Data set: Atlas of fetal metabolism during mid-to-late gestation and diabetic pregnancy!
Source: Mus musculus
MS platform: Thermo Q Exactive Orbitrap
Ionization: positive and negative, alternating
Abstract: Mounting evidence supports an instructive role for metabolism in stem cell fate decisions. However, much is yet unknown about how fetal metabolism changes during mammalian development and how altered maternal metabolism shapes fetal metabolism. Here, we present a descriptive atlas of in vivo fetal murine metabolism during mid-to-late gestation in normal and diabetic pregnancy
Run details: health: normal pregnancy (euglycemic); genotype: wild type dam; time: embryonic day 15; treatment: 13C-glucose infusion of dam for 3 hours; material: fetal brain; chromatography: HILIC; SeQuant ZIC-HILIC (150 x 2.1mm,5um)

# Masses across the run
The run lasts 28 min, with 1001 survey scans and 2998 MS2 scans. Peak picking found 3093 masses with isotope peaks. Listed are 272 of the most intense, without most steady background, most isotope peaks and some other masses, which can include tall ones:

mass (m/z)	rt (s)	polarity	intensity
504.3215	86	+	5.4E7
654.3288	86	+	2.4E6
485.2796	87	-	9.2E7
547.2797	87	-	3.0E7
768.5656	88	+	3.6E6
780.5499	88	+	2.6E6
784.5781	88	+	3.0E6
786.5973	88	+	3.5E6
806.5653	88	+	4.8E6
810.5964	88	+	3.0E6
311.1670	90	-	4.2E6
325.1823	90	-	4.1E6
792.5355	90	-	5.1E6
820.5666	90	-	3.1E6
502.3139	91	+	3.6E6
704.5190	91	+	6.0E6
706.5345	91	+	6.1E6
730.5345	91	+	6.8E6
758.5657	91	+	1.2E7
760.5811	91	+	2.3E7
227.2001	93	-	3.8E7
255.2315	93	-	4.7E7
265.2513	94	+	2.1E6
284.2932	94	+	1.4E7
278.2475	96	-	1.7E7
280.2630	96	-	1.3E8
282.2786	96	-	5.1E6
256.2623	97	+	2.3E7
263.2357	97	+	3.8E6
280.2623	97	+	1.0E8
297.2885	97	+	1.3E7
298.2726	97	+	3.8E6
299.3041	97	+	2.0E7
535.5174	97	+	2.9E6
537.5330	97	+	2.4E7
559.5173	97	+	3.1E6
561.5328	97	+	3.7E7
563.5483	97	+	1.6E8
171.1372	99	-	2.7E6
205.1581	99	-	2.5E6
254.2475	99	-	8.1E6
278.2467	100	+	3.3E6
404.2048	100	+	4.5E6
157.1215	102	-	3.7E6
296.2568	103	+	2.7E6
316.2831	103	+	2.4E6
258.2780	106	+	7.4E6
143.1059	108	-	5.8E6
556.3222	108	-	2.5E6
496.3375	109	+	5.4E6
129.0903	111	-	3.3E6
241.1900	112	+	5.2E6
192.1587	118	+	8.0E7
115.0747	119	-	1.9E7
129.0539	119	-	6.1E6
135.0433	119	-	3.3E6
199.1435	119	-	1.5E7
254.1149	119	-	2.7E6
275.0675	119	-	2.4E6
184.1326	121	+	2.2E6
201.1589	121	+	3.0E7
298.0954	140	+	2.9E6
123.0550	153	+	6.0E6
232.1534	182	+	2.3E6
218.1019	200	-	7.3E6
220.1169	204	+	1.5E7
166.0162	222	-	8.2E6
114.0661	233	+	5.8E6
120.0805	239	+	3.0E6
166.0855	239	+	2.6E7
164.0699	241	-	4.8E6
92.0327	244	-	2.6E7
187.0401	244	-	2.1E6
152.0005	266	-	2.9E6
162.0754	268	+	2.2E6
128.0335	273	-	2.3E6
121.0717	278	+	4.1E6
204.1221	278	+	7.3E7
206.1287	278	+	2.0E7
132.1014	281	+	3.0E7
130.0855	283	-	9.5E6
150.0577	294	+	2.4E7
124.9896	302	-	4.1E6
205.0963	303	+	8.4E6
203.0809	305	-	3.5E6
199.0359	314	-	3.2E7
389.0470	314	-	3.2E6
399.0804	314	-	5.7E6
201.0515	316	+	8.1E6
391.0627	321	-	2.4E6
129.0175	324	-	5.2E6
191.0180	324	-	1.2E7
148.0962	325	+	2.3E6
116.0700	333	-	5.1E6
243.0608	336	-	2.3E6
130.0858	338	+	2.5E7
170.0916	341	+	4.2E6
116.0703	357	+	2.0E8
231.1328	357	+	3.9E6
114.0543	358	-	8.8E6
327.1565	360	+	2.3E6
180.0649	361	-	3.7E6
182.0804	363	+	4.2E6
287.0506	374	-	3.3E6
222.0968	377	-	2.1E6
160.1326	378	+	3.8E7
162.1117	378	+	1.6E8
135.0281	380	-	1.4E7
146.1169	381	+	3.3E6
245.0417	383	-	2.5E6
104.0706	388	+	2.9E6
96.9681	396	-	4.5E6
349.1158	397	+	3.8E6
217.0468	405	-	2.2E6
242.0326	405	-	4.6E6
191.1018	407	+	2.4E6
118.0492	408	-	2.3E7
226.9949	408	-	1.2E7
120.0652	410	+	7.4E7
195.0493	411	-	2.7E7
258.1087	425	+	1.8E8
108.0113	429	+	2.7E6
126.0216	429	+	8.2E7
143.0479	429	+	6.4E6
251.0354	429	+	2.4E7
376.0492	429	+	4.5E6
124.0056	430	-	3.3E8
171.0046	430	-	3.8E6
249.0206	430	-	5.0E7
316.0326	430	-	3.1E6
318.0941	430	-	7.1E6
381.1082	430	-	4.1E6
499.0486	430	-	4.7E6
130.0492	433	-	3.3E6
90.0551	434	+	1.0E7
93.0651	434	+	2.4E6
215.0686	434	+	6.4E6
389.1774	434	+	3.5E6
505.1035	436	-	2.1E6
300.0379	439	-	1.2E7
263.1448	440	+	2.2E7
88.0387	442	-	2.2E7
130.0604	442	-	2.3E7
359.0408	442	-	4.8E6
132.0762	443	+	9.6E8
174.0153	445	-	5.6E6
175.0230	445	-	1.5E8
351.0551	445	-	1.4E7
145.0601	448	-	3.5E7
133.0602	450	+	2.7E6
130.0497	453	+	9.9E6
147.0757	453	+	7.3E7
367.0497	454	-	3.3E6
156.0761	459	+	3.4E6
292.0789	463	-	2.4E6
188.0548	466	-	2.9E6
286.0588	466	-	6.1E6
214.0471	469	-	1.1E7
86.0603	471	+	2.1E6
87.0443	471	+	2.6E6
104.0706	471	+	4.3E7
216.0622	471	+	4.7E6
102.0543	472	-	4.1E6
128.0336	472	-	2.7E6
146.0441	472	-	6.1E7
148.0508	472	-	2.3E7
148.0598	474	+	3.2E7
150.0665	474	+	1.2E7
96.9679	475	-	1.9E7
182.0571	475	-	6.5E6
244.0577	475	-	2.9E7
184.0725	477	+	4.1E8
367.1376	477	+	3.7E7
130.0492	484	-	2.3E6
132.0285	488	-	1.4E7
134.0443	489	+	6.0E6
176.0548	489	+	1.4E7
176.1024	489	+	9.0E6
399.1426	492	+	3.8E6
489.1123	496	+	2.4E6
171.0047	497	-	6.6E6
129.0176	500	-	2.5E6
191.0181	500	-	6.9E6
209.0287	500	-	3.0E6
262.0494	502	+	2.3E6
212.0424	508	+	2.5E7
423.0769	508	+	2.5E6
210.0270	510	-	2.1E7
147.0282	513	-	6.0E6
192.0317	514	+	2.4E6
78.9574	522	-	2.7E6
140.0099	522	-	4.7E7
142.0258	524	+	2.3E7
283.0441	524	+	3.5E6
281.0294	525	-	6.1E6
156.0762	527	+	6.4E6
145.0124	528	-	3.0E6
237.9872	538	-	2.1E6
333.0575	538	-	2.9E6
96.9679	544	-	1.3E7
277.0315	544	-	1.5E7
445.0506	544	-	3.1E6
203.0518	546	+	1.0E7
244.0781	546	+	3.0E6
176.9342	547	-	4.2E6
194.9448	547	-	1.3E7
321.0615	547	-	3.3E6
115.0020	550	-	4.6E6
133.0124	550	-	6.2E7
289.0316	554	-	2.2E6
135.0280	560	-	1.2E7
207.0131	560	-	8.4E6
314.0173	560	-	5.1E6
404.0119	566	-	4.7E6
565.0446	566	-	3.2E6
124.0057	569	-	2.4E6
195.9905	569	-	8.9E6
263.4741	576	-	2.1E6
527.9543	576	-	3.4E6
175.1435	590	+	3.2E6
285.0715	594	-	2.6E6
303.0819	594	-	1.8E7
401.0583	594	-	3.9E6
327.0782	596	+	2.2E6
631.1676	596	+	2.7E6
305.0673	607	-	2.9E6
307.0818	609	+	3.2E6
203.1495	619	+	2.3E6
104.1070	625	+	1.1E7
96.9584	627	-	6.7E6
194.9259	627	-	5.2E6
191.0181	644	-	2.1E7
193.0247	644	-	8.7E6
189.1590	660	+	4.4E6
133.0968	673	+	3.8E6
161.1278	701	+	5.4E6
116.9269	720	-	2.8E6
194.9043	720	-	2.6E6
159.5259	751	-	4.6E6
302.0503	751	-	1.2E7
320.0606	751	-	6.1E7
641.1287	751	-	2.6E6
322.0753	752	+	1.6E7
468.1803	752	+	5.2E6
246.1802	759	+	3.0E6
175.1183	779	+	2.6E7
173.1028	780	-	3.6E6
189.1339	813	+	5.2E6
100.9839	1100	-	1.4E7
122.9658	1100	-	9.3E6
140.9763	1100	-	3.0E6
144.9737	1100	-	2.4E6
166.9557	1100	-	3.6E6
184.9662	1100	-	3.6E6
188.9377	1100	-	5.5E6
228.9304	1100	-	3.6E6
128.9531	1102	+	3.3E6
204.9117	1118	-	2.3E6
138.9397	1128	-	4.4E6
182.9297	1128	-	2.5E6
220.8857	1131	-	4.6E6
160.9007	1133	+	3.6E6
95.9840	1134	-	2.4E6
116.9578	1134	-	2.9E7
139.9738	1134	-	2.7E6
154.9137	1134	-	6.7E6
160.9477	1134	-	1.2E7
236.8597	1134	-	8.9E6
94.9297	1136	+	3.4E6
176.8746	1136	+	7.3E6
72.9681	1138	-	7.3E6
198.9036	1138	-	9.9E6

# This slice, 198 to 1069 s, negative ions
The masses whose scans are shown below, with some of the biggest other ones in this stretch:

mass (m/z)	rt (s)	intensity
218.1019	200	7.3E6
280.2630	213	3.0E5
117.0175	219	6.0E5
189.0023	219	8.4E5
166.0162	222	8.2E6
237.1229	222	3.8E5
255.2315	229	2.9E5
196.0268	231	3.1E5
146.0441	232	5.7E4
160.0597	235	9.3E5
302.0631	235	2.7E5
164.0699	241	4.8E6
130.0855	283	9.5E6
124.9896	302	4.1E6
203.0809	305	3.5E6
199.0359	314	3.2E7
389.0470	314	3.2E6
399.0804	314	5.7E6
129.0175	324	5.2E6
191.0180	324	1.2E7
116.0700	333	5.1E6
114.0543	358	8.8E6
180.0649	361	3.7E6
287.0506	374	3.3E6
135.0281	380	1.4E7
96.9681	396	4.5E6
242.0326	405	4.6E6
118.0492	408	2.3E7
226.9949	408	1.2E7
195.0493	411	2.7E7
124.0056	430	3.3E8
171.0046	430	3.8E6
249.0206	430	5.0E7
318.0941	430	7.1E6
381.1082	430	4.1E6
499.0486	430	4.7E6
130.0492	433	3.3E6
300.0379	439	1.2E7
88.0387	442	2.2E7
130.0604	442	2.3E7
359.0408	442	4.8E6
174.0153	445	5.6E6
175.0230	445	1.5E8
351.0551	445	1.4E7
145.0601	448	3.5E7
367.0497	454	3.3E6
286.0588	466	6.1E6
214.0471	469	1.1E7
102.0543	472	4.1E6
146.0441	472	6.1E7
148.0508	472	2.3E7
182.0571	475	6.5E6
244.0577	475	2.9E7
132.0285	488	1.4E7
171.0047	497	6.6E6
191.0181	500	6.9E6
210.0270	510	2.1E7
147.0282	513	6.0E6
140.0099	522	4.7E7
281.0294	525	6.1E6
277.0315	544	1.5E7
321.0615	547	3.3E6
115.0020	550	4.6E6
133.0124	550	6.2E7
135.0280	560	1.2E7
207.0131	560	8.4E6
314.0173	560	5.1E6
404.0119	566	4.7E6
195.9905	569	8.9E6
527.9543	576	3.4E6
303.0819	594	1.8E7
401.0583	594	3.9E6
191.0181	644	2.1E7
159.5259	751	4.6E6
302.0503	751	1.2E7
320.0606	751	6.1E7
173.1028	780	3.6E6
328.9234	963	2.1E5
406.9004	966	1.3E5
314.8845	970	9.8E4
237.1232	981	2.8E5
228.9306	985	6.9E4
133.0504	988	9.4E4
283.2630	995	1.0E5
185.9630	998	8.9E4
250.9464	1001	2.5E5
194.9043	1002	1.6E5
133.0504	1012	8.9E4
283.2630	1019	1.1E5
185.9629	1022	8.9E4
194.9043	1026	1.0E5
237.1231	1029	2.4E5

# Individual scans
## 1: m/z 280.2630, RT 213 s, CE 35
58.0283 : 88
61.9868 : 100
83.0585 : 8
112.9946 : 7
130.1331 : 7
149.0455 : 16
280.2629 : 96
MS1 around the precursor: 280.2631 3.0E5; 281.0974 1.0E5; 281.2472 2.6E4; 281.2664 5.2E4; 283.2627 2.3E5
Tentative composition C18H34NO-. A better scan would help confirm this. Some main peaks are unassigned, so the spectrum may be mixed.

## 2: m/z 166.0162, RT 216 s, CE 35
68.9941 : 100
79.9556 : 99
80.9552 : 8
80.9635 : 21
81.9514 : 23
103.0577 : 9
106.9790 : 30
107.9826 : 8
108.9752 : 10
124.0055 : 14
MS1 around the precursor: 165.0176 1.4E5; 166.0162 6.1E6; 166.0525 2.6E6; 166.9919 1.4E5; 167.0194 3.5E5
Likely inorganic or metal-containing ion.

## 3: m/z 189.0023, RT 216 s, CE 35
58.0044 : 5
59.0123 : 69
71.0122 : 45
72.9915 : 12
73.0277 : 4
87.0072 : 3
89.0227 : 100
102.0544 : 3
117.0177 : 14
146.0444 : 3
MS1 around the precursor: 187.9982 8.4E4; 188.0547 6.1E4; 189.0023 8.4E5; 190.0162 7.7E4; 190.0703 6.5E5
Tentative composition C6H5O7-. A better scan would help confirm this. Some main peaks are unassigned, so the spectrum may be mixed.

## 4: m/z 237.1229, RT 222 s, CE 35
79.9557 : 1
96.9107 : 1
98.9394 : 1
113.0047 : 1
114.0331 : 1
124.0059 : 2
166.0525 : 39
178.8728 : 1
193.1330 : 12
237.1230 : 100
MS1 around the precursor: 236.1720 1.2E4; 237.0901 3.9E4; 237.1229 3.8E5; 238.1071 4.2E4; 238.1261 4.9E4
Tentative composition C12H17N2O3-. A better scan would help confirm this.

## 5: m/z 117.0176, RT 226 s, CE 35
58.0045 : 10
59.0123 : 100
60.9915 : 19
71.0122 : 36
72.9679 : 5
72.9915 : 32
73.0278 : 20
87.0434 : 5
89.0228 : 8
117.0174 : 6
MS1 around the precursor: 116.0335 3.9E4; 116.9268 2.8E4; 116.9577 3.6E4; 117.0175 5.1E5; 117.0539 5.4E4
Precursor loses CO2 to 73.0278, CH2O2 to 71.0122.

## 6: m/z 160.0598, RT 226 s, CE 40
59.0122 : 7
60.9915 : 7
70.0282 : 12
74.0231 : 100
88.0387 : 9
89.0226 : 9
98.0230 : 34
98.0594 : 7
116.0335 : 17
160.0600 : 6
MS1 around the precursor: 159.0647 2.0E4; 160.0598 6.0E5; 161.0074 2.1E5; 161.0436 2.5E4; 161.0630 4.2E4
[M-H]- of C6H11NO4, probably N-acetyl-threonine, CC(=O)NC(C(=O)O)C(C)O. Some main peaks are unassigned, so the spectrum may be mixed.

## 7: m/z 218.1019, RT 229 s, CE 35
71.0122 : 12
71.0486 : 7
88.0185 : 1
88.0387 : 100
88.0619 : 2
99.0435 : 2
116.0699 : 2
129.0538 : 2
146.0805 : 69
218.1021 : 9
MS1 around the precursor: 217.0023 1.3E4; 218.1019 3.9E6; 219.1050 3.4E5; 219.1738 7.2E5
C9H17NO5, seen as [M-H]-; assigned to pantothenic acid, CC(C)(CO)C(O)C(=O)NCCC(=O)O.

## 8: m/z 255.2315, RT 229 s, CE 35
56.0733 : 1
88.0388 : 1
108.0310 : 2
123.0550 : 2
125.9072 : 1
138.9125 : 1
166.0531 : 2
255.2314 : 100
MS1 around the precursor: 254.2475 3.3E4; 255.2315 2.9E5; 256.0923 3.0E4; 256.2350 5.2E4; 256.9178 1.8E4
Tentative composition C16H31O2-.

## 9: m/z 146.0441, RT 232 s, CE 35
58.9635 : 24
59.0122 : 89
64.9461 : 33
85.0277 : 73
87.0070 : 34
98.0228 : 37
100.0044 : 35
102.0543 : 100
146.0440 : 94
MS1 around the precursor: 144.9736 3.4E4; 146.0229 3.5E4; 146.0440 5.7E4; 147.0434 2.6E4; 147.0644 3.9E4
Precursor loses CO2 to 102.0543. By mass alone: 100.0044 C3H2NO3-.

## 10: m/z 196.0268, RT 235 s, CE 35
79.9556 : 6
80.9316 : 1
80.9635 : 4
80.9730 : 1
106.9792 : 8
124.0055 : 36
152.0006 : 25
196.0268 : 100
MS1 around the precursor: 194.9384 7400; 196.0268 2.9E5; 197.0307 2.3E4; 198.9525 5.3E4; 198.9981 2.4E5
Likely formula C5H11NO5S ([M-H]-, ion C5H10NO5S-).

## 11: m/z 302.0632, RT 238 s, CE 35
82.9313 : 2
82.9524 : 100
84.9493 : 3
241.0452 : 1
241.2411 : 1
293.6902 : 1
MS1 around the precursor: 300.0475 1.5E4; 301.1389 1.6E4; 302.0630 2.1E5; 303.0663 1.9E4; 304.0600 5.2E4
Likely inorganic or metal-containing ion.

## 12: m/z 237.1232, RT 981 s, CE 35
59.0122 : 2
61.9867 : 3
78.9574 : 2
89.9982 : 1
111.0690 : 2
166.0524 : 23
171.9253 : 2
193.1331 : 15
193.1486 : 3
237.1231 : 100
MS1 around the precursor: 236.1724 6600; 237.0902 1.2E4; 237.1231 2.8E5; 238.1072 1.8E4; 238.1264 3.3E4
Tentative composition C12H17N2O3-. A better scan would help confirm this.

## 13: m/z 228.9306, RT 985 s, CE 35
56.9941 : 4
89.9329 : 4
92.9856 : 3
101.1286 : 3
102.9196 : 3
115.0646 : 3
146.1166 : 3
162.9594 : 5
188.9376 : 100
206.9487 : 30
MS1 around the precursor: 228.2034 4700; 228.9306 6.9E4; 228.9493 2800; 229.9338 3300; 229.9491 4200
Likely inorganic or metal-containing ion.

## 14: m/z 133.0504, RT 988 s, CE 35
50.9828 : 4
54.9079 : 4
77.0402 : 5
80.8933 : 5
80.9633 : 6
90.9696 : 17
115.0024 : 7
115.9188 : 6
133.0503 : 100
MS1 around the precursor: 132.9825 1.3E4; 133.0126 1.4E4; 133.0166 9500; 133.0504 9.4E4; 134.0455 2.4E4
Tentative composition C5H9O4-. A better scan would help confirm this.

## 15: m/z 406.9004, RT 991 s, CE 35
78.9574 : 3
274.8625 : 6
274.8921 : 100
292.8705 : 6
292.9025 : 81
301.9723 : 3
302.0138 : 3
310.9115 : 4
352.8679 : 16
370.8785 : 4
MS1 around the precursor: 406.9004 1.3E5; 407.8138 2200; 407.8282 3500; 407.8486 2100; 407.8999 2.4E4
Likely inorganic or metal-containing ion.

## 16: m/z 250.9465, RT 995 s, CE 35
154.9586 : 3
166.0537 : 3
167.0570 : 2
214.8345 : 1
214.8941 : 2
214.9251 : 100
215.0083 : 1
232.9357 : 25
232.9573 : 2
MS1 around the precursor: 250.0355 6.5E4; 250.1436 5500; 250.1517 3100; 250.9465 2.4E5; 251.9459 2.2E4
Likely inorganic or metal-containing ion.

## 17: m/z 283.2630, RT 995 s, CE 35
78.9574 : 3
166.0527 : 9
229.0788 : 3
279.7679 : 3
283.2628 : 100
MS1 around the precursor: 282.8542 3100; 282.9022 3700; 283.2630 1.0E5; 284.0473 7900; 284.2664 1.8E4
The ion is C18H35O2-.

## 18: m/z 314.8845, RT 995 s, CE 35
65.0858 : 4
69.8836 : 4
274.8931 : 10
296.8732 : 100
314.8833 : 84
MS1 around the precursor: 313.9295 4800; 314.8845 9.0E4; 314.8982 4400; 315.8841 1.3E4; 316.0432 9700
Likely inorganic or metal-containing ion.

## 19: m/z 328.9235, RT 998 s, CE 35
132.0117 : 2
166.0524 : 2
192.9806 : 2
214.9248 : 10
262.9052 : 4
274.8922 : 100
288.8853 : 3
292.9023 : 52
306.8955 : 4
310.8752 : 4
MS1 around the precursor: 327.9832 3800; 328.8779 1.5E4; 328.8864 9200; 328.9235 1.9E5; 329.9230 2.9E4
Likely inorganic or metal-containing ion.

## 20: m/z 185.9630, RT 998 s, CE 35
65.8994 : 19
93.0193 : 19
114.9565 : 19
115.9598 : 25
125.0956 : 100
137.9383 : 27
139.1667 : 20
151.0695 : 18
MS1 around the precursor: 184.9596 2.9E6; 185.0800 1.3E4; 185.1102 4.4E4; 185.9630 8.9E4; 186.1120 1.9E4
Likely inorganic or metal-containing ion. A better scan would help confirm this.

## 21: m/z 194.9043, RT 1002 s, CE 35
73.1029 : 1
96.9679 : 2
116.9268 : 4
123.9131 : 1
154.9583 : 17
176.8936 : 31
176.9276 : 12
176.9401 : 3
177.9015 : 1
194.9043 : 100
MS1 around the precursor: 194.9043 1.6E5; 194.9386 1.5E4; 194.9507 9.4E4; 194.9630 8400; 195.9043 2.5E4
Likely inorganic or metal-containing ion.

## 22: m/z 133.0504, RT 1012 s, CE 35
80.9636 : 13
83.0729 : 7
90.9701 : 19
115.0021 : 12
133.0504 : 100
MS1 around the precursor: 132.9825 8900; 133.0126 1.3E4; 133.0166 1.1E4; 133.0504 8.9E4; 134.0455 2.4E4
Tentative composition C5H9O4-. A better scan would help confirm this.

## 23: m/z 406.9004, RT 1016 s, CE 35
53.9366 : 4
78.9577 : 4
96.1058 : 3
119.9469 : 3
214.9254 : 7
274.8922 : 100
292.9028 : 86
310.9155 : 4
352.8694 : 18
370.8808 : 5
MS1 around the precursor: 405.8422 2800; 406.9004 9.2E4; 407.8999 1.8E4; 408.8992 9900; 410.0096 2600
Likely inorganic or metal-containing ion.

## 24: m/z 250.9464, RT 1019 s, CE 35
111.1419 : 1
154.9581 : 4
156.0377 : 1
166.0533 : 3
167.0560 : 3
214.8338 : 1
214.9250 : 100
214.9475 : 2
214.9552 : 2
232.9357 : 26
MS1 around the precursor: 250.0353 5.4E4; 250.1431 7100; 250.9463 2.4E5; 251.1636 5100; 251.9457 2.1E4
Likely inorganic or metal-containing ion.

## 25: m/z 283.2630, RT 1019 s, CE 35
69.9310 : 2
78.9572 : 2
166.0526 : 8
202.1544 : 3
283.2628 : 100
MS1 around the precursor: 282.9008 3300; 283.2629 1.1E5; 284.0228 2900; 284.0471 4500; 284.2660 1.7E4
The ion is C18H35O2-.

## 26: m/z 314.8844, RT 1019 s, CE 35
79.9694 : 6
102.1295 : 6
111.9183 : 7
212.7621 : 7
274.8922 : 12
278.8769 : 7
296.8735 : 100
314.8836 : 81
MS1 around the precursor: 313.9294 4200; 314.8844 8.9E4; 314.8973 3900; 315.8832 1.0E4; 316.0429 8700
Likely inorganic or metal-containing ion. A better scan would help confirm this.

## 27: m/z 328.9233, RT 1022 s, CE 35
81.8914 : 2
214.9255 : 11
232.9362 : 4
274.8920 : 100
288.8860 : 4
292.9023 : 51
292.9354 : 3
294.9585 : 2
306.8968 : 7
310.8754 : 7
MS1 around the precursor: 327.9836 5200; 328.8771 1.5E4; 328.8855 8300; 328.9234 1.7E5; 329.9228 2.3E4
Likely inorganic or metal-containing ion.

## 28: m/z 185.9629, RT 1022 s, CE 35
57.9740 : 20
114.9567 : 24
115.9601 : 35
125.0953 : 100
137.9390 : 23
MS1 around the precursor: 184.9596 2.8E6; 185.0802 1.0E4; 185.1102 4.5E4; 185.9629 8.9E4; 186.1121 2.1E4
Likely inorganic or metal-containing ion.

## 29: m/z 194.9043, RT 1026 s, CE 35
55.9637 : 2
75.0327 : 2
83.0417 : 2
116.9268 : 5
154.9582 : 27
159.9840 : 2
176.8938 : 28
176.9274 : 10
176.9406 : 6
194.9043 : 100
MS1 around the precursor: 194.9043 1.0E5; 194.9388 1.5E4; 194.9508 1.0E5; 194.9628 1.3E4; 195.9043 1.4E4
Likely inorganic or metal-containing ion. The spectrum may be mixed.

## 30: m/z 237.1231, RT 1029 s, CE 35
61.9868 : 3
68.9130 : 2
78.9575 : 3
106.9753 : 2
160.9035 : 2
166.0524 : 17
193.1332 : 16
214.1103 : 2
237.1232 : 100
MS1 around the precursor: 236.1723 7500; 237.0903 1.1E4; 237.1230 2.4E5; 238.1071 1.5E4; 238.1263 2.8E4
Precursor loses CO2 to 193.1332. Ranked ion formulas (unconfirmed): C12H17N2O3-, score 0.41.

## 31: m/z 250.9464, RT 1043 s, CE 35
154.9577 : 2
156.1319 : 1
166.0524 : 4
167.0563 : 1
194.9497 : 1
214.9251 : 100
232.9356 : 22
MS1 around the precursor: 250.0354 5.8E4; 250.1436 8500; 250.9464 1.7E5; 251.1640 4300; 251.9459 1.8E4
Likely inorganic or metal-containing ion.

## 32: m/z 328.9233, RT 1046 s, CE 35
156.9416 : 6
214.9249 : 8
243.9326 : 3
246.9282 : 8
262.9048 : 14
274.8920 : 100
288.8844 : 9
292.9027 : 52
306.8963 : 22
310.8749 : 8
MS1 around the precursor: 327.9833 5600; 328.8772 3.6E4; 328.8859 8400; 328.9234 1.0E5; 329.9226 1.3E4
Likely inorganic or metal-containing ion.

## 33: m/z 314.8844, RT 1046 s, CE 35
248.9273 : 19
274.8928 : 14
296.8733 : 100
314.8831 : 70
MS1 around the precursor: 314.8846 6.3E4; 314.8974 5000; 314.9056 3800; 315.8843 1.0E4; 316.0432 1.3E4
Likely inorganic or metal-containing ion. A better scan would help confirm this.

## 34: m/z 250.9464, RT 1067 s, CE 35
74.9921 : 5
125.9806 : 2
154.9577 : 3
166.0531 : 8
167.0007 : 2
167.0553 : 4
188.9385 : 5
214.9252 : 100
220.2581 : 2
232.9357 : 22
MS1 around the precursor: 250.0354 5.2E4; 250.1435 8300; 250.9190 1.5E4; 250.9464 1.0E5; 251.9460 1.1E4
Likely inorganic or metal-containing ion.

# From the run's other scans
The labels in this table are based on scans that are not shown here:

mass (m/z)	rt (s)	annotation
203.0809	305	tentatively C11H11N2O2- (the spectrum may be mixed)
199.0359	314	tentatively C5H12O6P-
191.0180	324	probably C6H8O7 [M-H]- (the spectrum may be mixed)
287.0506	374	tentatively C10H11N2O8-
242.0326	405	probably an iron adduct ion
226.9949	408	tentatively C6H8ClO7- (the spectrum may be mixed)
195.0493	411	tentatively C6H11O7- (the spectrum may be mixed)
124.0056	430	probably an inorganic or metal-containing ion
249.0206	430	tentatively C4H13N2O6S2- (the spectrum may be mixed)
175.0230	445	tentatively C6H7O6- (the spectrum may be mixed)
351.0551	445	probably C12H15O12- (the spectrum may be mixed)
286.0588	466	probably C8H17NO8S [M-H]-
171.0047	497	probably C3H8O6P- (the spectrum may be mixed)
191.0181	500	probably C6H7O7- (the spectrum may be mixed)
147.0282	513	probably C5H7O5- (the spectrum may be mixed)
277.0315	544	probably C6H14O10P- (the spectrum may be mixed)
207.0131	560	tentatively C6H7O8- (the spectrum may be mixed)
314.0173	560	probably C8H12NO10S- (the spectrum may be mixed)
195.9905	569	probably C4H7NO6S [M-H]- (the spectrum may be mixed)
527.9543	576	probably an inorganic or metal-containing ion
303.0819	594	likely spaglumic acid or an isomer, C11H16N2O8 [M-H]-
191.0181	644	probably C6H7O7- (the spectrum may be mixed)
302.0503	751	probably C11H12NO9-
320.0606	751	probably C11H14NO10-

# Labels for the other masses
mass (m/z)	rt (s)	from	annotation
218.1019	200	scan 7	likely pantothenic acid, C9H17NO5 [M-H]-
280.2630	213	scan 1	tentatively C18H34NO- (the spectrum may be mixed)
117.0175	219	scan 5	unknown
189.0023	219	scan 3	tentatively C6H5O7- (the spectrum may be mixed)
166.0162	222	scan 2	probably an inorganic or metal-containing ion
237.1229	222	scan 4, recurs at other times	tentatively C12H17N2O3- (perhaps background, or a peak's tail)
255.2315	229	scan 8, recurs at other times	tentatively C16H31O2- (perhaps background, or a peak's tail)
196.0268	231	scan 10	probably C5H11NO5S [M-H]-
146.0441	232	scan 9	unknown
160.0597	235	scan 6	likely N-acetyl-threonine, C6H11NO4 [M-H]- (the spectrum may be mixed)
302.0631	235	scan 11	probably an inorganic or metal-containing ion
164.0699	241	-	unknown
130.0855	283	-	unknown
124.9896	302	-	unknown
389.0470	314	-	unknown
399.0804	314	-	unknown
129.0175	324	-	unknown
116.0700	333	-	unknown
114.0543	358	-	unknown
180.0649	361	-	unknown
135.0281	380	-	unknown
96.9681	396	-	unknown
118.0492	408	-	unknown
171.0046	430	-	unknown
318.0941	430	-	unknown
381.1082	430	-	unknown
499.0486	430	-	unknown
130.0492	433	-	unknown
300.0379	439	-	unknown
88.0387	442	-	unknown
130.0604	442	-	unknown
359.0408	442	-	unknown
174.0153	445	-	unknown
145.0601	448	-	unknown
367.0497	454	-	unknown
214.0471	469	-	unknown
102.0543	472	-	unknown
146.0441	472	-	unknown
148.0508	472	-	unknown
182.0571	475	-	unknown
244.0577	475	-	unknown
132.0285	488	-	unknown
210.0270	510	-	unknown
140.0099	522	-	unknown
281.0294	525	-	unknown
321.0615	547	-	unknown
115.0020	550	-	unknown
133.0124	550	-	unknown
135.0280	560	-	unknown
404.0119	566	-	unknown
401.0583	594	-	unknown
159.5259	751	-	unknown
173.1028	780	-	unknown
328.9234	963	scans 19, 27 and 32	probably an inorganic or metal-containing ion
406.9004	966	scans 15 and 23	probably an inorganic or metal-containing ion
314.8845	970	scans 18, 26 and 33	probably an inorganic or metal-containing ion
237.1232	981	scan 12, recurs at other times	tentatively C12H17N2O3- (perhaps background, or a peak's tail)
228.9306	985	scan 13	probably an inorganic or metal-containing ion
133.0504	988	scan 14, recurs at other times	tentatively C5H9O4- (perhaps background, or a peak's tail)
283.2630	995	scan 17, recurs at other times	probably C18H35O2- (perhaps background, or a peak's tail)
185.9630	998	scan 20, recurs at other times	probably an inorganic or metal-containing ion (perhaps background, or a peak's tail)
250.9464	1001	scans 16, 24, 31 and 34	probably an inorganic or metal-containing ion
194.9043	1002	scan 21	probably an inorganic or metal-containing ion
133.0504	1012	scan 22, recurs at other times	tentatively C5H9O4- (perhaps background, or a peak's tail)
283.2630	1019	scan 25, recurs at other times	probably C18H35O2- (perhaps background, or a peak's tail)
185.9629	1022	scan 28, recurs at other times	probably an inorganic or metal-containing ion (perhaps background, or a peak's tail)
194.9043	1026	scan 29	probably an inorganic or metal-containing ion
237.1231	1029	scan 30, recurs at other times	unknown (perhaps background, or a peak's tail)